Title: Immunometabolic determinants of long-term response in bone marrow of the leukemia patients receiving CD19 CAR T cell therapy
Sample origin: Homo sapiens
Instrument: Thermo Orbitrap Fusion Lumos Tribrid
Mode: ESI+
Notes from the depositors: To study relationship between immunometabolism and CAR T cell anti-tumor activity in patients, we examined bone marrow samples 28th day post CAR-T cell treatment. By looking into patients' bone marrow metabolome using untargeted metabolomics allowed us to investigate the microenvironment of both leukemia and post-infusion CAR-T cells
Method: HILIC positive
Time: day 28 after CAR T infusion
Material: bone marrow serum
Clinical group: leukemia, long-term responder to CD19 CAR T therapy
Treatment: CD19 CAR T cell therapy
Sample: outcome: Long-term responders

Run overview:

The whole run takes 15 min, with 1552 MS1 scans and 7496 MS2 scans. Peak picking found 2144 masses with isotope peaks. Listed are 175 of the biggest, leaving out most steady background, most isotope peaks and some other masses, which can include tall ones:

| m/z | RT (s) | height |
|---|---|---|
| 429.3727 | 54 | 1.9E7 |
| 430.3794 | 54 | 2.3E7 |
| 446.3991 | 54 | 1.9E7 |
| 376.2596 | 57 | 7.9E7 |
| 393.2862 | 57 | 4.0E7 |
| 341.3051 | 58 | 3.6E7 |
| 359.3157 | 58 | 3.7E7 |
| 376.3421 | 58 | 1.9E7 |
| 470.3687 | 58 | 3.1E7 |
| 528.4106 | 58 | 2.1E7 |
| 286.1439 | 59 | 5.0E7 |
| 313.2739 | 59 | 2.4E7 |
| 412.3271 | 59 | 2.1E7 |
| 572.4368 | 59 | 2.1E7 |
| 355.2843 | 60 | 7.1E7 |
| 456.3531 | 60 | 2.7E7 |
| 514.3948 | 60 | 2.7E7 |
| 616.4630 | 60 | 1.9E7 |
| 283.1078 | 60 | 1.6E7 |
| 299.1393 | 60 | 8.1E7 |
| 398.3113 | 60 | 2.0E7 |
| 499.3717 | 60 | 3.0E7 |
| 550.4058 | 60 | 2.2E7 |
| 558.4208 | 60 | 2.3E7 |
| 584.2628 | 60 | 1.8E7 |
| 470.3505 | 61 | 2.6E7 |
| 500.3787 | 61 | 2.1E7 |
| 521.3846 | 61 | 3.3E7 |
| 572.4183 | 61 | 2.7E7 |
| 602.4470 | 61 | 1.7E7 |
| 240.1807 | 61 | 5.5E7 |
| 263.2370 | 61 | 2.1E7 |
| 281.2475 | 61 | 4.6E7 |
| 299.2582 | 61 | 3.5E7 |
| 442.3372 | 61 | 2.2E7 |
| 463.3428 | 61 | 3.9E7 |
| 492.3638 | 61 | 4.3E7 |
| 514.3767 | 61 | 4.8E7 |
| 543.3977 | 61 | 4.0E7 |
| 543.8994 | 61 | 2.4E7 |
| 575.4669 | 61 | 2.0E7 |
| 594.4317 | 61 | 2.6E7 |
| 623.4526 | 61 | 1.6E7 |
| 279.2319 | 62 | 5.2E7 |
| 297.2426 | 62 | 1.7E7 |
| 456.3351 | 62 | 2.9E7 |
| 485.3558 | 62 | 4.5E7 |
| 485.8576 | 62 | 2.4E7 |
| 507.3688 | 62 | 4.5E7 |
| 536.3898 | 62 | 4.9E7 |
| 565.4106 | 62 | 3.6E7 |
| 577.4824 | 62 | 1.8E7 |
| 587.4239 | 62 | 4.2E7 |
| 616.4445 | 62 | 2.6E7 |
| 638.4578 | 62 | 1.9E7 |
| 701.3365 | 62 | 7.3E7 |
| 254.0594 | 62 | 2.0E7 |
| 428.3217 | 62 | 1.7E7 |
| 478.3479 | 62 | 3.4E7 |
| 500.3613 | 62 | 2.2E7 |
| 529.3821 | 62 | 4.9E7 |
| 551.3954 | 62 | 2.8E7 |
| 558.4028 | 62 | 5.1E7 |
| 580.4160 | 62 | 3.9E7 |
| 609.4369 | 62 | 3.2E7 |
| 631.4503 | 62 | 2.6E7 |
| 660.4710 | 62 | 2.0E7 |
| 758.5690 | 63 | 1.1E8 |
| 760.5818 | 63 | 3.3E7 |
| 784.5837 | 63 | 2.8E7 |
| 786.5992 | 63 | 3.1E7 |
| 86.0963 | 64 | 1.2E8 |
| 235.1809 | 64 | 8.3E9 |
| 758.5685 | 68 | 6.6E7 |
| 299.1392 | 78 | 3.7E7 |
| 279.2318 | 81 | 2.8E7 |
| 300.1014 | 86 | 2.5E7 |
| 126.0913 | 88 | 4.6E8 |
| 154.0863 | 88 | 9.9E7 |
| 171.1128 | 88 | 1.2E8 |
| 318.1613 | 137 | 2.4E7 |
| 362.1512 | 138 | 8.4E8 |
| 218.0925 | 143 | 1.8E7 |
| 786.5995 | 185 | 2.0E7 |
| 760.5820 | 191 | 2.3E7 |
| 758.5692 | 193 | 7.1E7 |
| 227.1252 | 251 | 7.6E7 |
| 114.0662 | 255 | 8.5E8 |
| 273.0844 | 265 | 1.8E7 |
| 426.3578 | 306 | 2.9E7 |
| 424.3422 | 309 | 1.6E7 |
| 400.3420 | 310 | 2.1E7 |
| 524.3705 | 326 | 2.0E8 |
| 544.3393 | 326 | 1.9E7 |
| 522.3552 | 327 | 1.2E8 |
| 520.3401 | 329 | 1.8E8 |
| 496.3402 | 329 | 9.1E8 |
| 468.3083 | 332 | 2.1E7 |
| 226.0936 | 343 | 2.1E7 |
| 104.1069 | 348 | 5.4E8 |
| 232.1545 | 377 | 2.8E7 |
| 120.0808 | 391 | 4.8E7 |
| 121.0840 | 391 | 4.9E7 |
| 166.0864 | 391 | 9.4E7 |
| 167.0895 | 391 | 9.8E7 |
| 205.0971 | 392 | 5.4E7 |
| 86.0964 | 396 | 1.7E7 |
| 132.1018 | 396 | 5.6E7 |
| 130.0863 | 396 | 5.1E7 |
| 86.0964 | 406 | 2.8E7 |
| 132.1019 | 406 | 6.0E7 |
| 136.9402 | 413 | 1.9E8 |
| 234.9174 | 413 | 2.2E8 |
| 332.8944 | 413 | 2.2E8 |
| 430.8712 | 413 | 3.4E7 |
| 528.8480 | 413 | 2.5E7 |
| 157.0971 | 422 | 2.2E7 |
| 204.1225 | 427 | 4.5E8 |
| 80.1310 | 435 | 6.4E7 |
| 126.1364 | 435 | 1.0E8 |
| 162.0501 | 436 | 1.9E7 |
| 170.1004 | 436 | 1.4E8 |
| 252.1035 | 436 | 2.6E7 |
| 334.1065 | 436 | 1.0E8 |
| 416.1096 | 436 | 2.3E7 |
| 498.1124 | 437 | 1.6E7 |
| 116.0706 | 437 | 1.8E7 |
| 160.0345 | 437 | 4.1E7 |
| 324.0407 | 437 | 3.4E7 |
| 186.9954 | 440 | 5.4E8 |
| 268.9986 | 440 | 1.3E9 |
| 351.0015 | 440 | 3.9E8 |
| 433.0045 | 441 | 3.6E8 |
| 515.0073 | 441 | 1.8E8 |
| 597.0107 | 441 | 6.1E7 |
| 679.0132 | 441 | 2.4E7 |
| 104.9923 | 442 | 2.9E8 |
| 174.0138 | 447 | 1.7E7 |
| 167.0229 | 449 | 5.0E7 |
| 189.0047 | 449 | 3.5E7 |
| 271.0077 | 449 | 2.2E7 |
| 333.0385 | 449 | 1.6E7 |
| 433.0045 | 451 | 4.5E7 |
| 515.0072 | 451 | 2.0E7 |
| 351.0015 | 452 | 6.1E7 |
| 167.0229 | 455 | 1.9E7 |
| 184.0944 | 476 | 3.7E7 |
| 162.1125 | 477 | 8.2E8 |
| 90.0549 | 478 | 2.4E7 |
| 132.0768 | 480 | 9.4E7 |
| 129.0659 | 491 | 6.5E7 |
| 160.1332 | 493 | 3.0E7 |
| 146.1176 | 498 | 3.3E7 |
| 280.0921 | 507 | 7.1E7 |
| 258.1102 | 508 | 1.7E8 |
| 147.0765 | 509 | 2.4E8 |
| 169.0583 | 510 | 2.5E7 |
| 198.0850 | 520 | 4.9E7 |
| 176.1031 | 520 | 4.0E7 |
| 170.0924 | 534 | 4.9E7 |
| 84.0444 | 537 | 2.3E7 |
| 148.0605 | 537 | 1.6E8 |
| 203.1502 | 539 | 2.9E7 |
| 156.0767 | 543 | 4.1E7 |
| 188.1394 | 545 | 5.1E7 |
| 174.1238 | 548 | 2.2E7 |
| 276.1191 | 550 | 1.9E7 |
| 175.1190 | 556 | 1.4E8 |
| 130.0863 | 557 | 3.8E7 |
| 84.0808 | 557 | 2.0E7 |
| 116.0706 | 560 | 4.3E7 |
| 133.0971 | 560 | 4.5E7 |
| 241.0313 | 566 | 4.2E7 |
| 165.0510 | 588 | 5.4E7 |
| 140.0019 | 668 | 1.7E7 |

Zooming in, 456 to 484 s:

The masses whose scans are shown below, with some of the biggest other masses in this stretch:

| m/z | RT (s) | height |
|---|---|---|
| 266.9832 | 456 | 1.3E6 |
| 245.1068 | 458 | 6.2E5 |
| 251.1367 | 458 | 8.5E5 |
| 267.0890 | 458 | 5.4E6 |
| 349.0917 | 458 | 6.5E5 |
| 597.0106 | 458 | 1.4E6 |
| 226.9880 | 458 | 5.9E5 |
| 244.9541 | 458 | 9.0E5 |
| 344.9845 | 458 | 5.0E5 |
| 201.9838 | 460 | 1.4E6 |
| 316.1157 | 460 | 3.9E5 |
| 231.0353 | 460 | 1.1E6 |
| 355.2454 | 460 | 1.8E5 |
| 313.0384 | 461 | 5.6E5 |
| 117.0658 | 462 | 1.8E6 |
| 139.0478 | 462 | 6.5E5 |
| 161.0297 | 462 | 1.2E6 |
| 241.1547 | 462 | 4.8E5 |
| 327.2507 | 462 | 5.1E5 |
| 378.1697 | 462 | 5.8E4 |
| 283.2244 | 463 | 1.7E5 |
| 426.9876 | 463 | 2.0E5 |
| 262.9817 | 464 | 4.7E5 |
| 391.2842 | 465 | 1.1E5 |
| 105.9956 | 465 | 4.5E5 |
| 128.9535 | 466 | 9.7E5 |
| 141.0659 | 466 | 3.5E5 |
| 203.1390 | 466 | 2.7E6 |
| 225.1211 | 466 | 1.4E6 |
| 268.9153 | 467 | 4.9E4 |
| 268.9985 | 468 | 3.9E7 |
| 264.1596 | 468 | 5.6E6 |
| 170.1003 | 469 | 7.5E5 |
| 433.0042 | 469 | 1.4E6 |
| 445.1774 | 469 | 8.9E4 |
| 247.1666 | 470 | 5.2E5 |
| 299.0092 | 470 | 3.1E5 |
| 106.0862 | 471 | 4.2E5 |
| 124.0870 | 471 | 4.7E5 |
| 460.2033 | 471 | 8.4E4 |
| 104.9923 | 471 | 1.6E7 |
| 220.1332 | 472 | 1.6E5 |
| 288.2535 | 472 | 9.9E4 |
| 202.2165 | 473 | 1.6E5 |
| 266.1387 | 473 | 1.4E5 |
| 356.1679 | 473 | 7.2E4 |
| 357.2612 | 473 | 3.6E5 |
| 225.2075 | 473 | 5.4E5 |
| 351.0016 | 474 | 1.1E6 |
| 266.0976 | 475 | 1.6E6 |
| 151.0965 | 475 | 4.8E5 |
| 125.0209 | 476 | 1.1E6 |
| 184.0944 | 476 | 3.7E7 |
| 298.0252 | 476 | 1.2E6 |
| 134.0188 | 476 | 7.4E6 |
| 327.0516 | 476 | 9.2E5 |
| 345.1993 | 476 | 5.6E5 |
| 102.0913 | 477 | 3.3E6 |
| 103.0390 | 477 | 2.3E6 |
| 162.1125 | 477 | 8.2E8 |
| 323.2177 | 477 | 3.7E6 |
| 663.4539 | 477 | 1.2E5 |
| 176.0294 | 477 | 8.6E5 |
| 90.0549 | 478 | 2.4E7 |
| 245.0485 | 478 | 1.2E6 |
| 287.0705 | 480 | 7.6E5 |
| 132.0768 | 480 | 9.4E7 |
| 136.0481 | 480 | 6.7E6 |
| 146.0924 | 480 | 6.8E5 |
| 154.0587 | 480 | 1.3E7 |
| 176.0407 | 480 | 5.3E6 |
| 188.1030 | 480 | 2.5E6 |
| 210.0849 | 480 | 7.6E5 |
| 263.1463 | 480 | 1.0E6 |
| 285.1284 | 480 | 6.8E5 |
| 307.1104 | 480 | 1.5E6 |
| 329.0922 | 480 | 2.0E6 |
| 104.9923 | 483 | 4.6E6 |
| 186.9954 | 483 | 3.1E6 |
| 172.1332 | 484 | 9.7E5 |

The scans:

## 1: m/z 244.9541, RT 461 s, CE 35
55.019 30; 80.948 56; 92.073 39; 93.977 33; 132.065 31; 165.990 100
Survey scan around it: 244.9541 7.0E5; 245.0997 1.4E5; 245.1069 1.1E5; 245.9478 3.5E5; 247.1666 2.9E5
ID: Probably not a sample metabolite as such: salt cluster ion, C4H6O4ClNa4+. This scan alone may not settle the call. Estimated probability 0.95.

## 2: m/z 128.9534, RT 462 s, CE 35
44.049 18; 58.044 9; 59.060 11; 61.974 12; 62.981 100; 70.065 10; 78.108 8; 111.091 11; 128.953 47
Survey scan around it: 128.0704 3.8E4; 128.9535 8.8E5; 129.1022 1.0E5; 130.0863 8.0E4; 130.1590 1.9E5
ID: No formula scored well. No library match.

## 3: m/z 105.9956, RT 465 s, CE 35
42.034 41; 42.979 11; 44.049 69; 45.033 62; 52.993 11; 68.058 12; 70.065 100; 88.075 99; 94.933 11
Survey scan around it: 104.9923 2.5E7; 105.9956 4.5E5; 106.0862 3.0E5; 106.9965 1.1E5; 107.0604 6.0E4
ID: Fragments with one fitting formula: 42.034 C2H4N+. No formula scored well. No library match.

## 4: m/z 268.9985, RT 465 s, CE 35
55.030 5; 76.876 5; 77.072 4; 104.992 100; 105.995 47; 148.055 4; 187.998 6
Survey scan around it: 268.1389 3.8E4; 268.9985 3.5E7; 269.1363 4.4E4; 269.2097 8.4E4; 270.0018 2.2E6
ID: Probably not a sample metabolite as such: salt cluster ion, C6H9O6Na4+. Estimated probability 0.97.

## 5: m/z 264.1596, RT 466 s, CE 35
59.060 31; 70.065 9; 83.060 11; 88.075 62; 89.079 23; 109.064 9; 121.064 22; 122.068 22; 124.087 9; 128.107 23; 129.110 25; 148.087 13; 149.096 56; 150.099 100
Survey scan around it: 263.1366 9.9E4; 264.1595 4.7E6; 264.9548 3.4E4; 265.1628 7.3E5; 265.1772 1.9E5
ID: Likely formula C15H21NO3 ([M+H]+, ion C15H22NO3+). Some main peaks are unassigned, so the spectrum may be mixed.

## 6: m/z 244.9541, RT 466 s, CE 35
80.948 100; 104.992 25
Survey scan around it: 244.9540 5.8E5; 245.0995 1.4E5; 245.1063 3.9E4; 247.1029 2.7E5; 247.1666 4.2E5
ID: Probably not a sample metabolite as such: salt cluster ion, C4H6O4ClNa4+. This scan alone may not settle the call. Estimated probability 0.95.

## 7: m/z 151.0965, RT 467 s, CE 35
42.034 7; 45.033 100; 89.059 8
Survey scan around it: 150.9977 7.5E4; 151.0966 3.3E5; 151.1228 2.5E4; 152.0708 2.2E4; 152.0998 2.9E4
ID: [M+H]+ of C6H14O4, probably Triethylene glycol, OCCOCCOCCO. Estimated probability 0.77. Class: Organooxygen compounds.
Structure candidates for C6H14O4 [M+H]+, most likely first:
  0.77 Triethylene glycol, OCCOCCOCCO
  0.23 none of these
Peak assignments:
  45.033: C2H5O+
  89.059: C4H9O2+ from *CCOCCO

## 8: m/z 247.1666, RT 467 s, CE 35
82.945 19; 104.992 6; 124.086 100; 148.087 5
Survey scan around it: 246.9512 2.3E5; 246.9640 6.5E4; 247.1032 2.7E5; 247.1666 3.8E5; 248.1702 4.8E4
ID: Ion formula C12H19N6+; adduct and structure open. Estimated probability 0.99.
Peak assignments:
  124.086: C6H10N3+
  148.087: C8H10N3+ (C4H9N3 lost)

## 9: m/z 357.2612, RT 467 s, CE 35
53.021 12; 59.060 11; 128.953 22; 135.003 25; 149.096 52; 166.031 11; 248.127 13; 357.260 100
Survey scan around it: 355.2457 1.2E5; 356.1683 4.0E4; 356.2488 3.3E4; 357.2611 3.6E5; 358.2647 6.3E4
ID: Fragments with one fitting formula: 149.096 C10H13O+, 59.060 C2H7N2+. No formula scored well. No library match.

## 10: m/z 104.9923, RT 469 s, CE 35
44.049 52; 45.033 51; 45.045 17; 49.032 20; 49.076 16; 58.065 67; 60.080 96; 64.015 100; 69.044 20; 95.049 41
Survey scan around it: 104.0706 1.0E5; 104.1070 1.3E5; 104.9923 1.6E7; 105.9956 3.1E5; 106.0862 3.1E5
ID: No formula scored well. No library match.

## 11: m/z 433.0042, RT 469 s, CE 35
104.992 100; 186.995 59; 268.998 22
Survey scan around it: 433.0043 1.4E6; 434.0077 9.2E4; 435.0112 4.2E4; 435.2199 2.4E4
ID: Probably not a sample metabolite as such: salt cluster ion, C10H15O10Na6+. Estimated probability 0.87.

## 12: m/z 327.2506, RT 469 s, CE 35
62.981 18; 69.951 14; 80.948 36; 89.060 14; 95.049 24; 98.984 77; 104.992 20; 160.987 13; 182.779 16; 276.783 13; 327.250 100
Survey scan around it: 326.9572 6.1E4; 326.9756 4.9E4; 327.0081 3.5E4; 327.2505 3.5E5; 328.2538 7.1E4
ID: Fragments with one fitting formula: 95.049 C6H7O+, 89.060 C4H9O2+. No formula scored well. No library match.

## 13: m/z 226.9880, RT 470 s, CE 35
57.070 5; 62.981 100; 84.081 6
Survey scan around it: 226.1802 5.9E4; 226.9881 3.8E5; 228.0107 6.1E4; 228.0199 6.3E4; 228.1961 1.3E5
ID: Reads as inorganic or metal-containing ion. Estimated probability 0.80.

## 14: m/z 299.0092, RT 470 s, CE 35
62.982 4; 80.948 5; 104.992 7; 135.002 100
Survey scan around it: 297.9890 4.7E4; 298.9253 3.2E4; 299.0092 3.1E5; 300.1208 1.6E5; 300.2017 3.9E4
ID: Formula candidates: C7H12N2O7PS+, score 0.20. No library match.

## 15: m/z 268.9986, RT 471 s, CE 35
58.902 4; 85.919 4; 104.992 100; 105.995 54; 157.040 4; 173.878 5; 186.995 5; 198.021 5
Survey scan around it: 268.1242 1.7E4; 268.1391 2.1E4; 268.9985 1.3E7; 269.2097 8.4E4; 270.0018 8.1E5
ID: Probably not a sample metabolite as such: salt cluster ion, C6H9O6Na4+. Estimated probability 0.97.

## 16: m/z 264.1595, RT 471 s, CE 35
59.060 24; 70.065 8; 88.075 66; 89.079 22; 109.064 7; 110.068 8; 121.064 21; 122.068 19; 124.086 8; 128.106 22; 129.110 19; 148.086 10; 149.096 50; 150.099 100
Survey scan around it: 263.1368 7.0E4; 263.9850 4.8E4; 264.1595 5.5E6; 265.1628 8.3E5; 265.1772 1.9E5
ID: Likely formula C15H21NO3 ([M+H]+, ion C15H22NO3+). Some main peaks are unassigned, so the spectrum may be mixed.

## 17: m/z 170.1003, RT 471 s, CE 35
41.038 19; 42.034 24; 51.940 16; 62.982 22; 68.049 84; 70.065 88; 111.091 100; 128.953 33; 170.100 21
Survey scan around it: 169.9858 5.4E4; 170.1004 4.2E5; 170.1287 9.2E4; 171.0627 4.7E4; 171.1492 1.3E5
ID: Fragments with one fitting formula: 70.065 C4H8N+, 68.049 C4H6N+, 42.034 C2H4N+, 41.038 C3H5+. No formula scored well. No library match.

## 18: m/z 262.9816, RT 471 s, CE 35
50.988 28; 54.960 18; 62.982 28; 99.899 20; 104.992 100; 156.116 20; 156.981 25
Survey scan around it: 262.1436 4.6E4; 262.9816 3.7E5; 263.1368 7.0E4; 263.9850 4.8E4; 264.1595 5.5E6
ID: Reads as inorganic or metal-containing ion. Estimated probability 0.65.

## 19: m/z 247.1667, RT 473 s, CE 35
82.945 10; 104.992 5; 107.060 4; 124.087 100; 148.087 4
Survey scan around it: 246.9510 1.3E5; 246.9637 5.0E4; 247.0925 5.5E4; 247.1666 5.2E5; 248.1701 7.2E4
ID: Ion formula C12H19N6+; adduct and structure open. Estimated probability 0.99.
Peak assignments:
  107.060: C6H7N2+
  124.087: C6H10N3+
  148.087: C8H10N3+ (C4H9N3 lost)

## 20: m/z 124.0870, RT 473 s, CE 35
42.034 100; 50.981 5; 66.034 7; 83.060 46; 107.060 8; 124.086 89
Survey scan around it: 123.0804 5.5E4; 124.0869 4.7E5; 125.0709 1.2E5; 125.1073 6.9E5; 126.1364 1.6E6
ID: Ion formula C6H10N3+; adduct and structure open. Estimated probability 0.98.
Peak assignments:
  42.034: C2H4N+ (C4H6N2 lost)
  66.034: C4H4N+ (C2H6N2 lost)
  83.060: C4H7N2+ (C2H3N lost)
  107.060: C6H7N2+ (NH3 lost)
  124.086: C6H10N3+ precursor

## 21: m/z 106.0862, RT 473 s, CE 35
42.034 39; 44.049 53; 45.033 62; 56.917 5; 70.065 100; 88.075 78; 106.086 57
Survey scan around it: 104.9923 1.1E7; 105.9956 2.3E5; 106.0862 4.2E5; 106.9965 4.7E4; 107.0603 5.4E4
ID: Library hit: Diethanolamine; C4H11NO2; [M+H]+; OCCNCCO.
Peak assignments:
  42.034: C2H4N+
  44.049: C2H6N+ (C2H6O2 lost)
  45.033: C2H5O+ (C2H7NO lost)
  70.065: C4H8N+ (2 H2O lost)
  88.075: C4H10NO+ (H2O lost)
  106.086: C4H12NO2+ precursor

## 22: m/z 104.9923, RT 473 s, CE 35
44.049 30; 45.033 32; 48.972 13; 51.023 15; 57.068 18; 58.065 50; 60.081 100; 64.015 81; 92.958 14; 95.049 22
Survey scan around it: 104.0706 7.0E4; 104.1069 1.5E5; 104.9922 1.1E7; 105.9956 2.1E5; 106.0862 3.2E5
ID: No formula scored well. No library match.

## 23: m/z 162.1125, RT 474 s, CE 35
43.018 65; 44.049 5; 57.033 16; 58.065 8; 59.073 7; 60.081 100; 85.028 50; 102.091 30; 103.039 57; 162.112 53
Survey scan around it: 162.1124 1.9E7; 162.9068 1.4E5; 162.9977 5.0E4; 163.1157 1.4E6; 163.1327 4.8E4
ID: Ion formula C7H16NO3+; adduct and structure open. Estimated probability 1.00. Class: Organonitrogen compounds.
Peak assignments:
  43.018: C2H3O+
  44.049: C2H6N+
  57.033: C3H5O+
  58.065: C3H8N+
  60.081: C3H10N+
  85.028: C4H5O2+
  102.091: C5H12NO+ (C2H4O2 lost)
  103.039: C4H7O3+ (C3H9N lost)
  162.112: C7H16NO3+ precursor

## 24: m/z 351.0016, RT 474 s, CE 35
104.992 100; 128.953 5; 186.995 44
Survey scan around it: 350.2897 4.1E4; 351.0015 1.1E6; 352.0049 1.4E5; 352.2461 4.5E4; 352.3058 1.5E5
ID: Probably not a sample metabolite as such: salt cluster ion, C8H12O8Na5+. Estimated probability 0.97.

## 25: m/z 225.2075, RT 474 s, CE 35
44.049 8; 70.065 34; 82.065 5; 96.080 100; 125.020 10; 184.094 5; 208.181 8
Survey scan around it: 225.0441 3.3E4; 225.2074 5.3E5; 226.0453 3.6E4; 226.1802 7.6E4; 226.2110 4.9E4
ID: Likely formula C12H24N4 ([M+H]+, ion C12H25N4+). Estimated probability 0.90.
Structure candidates for C12H24N4 [M+H]+, most likely first:
  0.16 CC1CC2NC(C)NC3NC(C)CC(N1)C23
  0.08 5,12-dimethyl-1,4,8,11-tetrazacyclotetradeca-4,11-diene, CC1=NCCNCCC(C)=NCCNCC1
  0.07 CC1CC2NC(C)CC3NC(C)CC(N1)N32
  0.69 none of these
Peak assignments:
  44.049: C2H6N+
  70.065: C4H8N+
  82.065: C5H8N+
  96.080: C6H10N+
  208.181: C12H22N3+ (NH3 lost)

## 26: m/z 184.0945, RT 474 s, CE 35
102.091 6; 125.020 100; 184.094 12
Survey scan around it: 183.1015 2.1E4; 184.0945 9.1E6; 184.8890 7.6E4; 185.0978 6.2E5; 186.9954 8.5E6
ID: Elutes with scan 23, and together they fit one molecule, C7H15NO3, as [M+H]+ there and [M+Na]+ here. Tentatively Carnitine, C[N+](C)(C)CC(O)CC(=O)O (C7H15NO3, [M+Na]+). This scan alone may not settle the call. Estimated probability 0.67.
Structure candidates for C7H16NO3 [M+Na]+, most likely first:
  0.67 Carnitine, C[N+](C)(C)CC(O)CC(=O)O
  0.33 none of these
Peak assignments:
  102.091: C5H12NO+ (C2H3NaO2 lost)
  125.020: C4H6NaO3+ (C3H9N lost)
  184.094: C7H15NNaO3+ precursor

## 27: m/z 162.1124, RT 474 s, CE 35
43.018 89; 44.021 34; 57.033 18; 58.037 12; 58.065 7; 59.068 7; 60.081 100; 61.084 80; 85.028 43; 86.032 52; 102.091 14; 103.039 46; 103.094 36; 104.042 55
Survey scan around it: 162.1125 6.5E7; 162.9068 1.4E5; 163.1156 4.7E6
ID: Appears at about the same time as scan 26, and the two masses fit one molecule, C7H15NO3, as [M+Na]+ there and [M+H]+ here. The ion is then C7H16NO3+.
Peak assignments:
  43.018: C2H3O+
  57.033: C3H5O+
  58.065: C3H8N+
  60.081: C3H10N+
  85.028: C4H5O2+
  102.091: C5H12NO+ (C2H4O2 lost)
  103.039: C4H7O3+ (C3H9N lost)

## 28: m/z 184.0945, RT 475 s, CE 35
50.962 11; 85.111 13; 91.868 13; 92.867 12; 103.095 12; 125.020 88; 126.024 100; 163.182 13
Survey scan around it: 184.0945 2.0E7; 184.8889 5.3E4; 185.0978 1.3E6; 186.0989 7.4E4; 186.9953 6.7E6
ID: Comes out with scan 23, and together they fit one molecule, C7H15NO3, as [M+H]+ there and [M+Na]+ here. The ion is then C7H15NNaO3+.

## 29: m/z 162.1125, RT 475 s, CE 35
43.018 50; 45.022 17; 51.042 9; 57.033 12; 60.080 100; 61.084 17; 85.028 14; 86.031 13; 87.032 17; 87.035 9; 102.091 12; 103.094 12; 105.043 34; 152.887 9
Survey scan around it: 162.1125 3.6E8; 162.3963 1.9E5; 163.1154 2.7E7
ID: Elutes with scan 26, and together they fit one molecule, C7H15NO3, as [M+Na]+ there and [M+H]+ here. So this ion is probably C7H16NO3+.
Peak assignments:
  43.018: C2H3O+
  57.033: C3H5O+
  60.080: C3H10N+
  85.028: C4H5O2+
  102.091: C5H12NO+ (C2H4O2 lost)

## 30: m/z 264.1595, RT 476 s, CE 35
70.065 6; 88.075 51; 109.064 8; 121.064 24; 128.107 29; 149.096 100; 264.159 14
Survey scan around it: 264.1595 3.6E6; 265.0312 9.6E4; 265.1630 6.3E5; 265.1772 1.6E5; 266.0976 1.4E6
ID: Ion formula C15H22NO3+; adduct and structure open. Estimated probability 1.00. Class: Organooxygen compounds.
Peak assignments:
  70.065: C4H8N+
  88.075: C4H10NO+
  109.064: C7H9O+
  121.064: C8H9O+
  128.107: C7H14NO+
  149.096: C10H13O+
  264.159: C15H22NO3+ precursor

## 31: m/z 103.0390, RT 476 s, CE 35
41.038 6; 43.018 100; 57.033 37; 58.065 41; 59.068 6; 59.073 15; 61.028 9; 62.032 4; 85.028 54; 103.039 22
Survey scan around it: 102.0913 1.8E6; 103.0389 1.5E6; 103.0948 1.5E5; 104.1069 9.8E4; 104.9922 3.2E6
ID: Comes out with scan 23, which has this ion among its fragments, so it may be a piece formed before the scan. From this scan alone: Ion formula C4H7O3+; adduct and structure open. May be an in-source fragment. Estimated probability 1.00.
Peak assignments:
  41.038: C3H5+ (CH2O3 lost)
  43.018: C2H3O+ (C2H4O2 lost)
  57.033: C3H5O+ (CH2O2 lost)
  61.028: C2H5O2+ (C2H2O lost)
  85.028: C4H5O2+ (H2O lost)
  103.039: C4H7O3+ precursor

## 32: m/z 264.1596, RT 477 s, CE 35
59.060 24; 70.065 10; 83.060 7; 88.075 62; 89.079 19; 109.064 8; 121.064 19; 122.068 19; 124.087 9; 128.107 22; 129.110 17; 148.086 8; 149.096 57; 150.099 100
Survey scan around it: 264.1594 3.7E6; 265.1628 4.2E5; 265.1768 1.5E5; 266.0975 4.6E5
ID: Likely formula C15H21NO3 ([M+H]+, ion C15H22NO3+). Some main peaks are unassigned, so the spectrum may be mixed.

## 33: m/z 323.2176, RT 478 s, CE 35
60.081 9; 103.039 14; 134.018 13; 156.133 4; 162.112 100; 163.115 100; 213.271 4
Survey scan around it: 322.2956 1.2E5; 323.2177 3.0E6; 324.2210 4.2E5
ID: Comes out with scan 26, and together they fit one molecule, C7H15NO3, as [M+Na]+ there and [2M+H]+ here. That would make the ion C14H31N2O6+.
Peak assignments:
  60.081: C3H10N+
  103.039: C4H7O3+
  162.112: C7H16NO3+

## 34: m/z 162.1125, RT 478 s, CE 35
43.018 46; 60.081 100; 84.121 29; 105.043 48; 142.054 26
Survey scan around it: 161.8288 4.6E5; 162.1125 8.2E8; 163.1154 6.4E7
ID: Comes out with scan 26, and the two masses fit one molecule, C7H15NO3, as [M+Na]+ there and [M+H]+ here. The ion is then C7H16NO3+.
Peak assignments:
  43.018: C2H3O+
  60.081: C3H10N+

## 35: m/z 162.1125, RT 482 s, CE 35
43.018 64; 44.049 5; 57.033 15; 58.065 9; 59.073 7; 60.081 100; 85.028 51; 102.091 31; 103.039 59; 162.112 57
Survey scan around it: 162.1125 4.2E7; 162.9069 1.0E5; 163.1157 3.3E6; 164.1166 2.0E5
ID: Comes out with scan 26, and the two masses fit one molecule, C7H15NO3, as [M+Na]+ there and [M+H]+ here. That would make the ion C7H16NO3+.
Peak assignments:
  43.018: C2H3O+
  44.049: C2H6N+
  57.033: C3H5O+
  58.065: C3H8N+
  60.081: C3H10N+
  85.028: C4H5O2+
  102.091: C5H12NO+ (C2H4O2 lost)
  103.039: C4H7O3+ (C3H9N lost)
  162.112: C7H16NO3+ precursor

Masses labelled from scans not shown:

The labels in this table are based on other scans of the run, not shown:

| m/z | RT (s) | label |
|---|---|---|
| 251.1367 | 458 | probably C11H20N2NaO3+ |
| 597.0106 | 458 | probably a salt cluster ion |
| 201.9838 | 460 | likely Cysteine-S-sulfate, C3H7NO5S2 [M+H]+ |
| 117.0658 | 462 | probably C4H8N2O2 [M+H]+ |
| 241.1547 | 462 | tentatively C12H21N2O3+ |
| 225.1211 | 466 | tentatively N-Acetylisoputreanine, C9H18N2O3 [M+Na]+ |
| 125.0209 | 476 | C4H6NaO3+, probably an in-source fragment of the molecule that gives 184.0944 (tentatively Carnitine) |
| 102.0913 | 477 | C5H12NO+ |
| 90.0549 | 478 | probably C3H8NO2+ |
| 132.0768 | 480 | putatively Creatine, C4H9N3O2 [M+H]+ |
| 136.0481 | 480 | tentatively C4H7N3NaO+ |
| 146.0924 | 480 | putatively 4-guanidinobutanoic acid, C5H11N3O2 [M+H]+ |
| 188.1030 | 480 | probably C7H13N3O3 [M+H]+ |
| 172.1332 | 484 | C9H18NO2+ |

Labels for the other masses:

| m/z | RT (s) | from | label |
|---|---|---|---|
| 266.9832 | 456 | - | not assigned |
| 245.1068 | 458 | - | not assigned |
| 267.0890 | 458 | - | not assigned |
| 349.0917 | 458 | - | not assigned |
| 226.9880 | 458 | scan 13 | probably an inorganic or metal-containing ion |
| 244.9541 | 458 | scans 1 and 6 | probably a salt cluster ion |
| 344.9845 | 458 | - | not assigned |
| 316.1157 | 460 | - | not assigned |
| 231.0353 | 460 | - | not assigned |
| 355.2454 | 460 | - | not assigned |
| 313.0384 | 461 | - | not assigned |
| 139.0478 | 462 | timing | probably [M+Na]+ of the molecule that gives 117.0658 (C4H8N2O2) |
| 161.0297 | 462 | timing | probably [M+2Na-H]+ of the molecule that gives 117.0658 (C4H8N2O2) |
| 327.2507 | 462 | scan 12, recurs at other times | not assigned (perhaps background, or a peak's tail) |
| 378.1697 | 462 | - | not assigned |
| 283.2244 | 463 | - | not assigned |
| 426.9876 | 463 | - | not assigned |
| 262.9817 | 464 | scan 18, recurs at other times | probably an inorganic or metal-containing ion (perhaps background, or a peak's tail) |
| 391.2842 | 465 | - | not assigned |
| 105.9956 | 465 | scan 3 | not assigned |
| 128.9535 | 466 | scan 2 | not assigned |
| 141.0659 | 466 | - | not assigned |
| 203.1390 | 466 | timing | probably [M+H]+ of the molecule that gives 225.1211 (tentatively N-Acetylisoputreanine) |
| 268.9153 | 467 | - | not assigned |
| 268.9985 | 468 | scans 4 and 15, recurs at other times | probably a salt cluster ion (perhaps background, or a peak's tail) |
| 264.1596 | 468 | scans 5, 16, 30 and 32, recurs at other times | probably C15H21NO3 [M+H]+ (the spectrum may be mixed) (perhaps background, or a peak's tail) |
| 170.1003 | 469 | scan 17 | not assigned |
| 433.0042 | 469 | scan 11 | probably a salt cluster ion |
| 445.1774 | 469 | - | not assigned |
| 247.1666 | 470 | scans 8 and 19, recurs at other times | C12H19N6+ (perhaps background, or a peak's tail) |
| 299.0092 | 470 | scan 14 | not assigned |
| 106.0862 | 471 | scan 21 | putatively Diethanolamine, C4H11NO2 [M+H]+, usually a lab contaminant |
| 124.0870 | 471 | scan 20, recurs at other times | C6H10N3+ (perhaps background, or a peak's tail) |
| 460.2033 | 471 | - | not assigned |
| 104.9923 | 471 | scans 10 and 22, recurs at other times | not assigned (perhaps background, or a peak's tail) |
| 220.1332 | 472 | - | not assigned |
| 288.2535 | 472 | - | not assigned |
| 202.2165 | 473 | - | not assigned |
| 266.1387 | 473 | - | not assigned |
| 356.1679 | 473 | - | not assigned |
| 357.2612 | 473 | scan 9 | not assigned |
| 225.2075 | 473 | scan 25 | probably C12H24N4 [M+H]+ |
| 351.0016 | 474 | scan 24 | probably a salt cluster ion |
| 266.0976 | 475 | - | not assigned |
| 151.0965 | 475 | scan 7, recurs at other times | likely Triethylene glycol, C6H14O4 [M+H]+, usually a lab contaminant (perhaps background, or a peak's tail) |
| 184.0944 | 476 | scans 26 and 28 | tentatively Carnitine, C7H15NO3 [M+Na]+ |
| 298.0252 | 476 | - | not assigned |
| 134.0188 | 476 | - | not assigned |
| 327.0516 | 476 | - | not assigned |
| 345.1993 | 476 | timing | probably [2M+Na]+ of the molecule that gives 184.0944 (tentatively Carnitine) |
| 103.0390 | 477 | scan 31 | C4H7O3+ |
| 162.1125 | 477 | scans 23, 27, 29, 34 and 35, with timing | probably [M+H]+ of the molecule that gives 184.0944 (tentatively Carnitine) |
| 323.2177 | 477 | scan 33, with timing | probably [2M+H]+ of the molecule that gives 184.0944 (tentatively Carnitine) |
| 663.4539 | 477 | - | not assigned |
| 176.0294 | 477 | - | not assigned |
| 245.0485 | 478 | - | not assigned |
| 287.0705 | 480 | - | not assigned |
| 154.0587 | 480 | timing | probably [M+Na]+ of the molecule that gives 132.0768 (putatively Creatine) |
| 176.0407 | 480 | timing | probably [M+2Na-H]+ of the molecule that gives 132.0768 (putatively Creatine) |
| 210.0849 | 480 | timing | probably [M+Na]+ of the molecule that gives 188.1030 (C7H13N3O3) |
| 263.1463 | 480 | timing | probably [2M+H]+ of the molecule that gives 132.0768 (putatively Creatine) |
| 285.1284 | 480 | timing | probably [2M+Na]+ of the molecule that gives 132.0768 (putatively Creatine) |
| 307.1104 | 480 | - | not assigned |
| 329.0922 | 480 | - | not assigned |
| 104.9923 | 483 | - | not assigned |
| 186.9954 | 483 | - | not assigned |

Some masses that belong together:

- At 462 s, 3 masses probably come from one molecule, C4H8N2O2: 117.0658 [M+H]+, 139.0478 [M+Na]+ and 161.0297 [M+2Na-H]+.
- At 466 s, 2 masses probably come from one molecule, tentatively N-Acetylisoputreanine (C9H18N2O3): 225.1211 [M+Na]+ and 203.1390 [M+H]+.
- At 476 s, 5 masses probably come from one molecule, tentatively Carnitine (C7H15NO3): 184.0944 [M+Na]+, 162.1125 [M+H]+, 323.2177 [2M+H]+, 345.1993 [2M+Na]+ and 125.0209 fragment.
- At 480 s, 5 masses probably come from one molecule, putatively Creatine (C4H9N3O2): 132.0768 [M+H]+, 154.0587 [M+Na]+, 176.0407 [M+2Na-H]+, 263.1463 [2M+H]+ and 285.1284 [2M+Na]+.
- At 480 s, 2 masses probably come from one molecule, C7H13N3O3: 188.1030 [M+H]+ and 210.0849 [M+Na]+.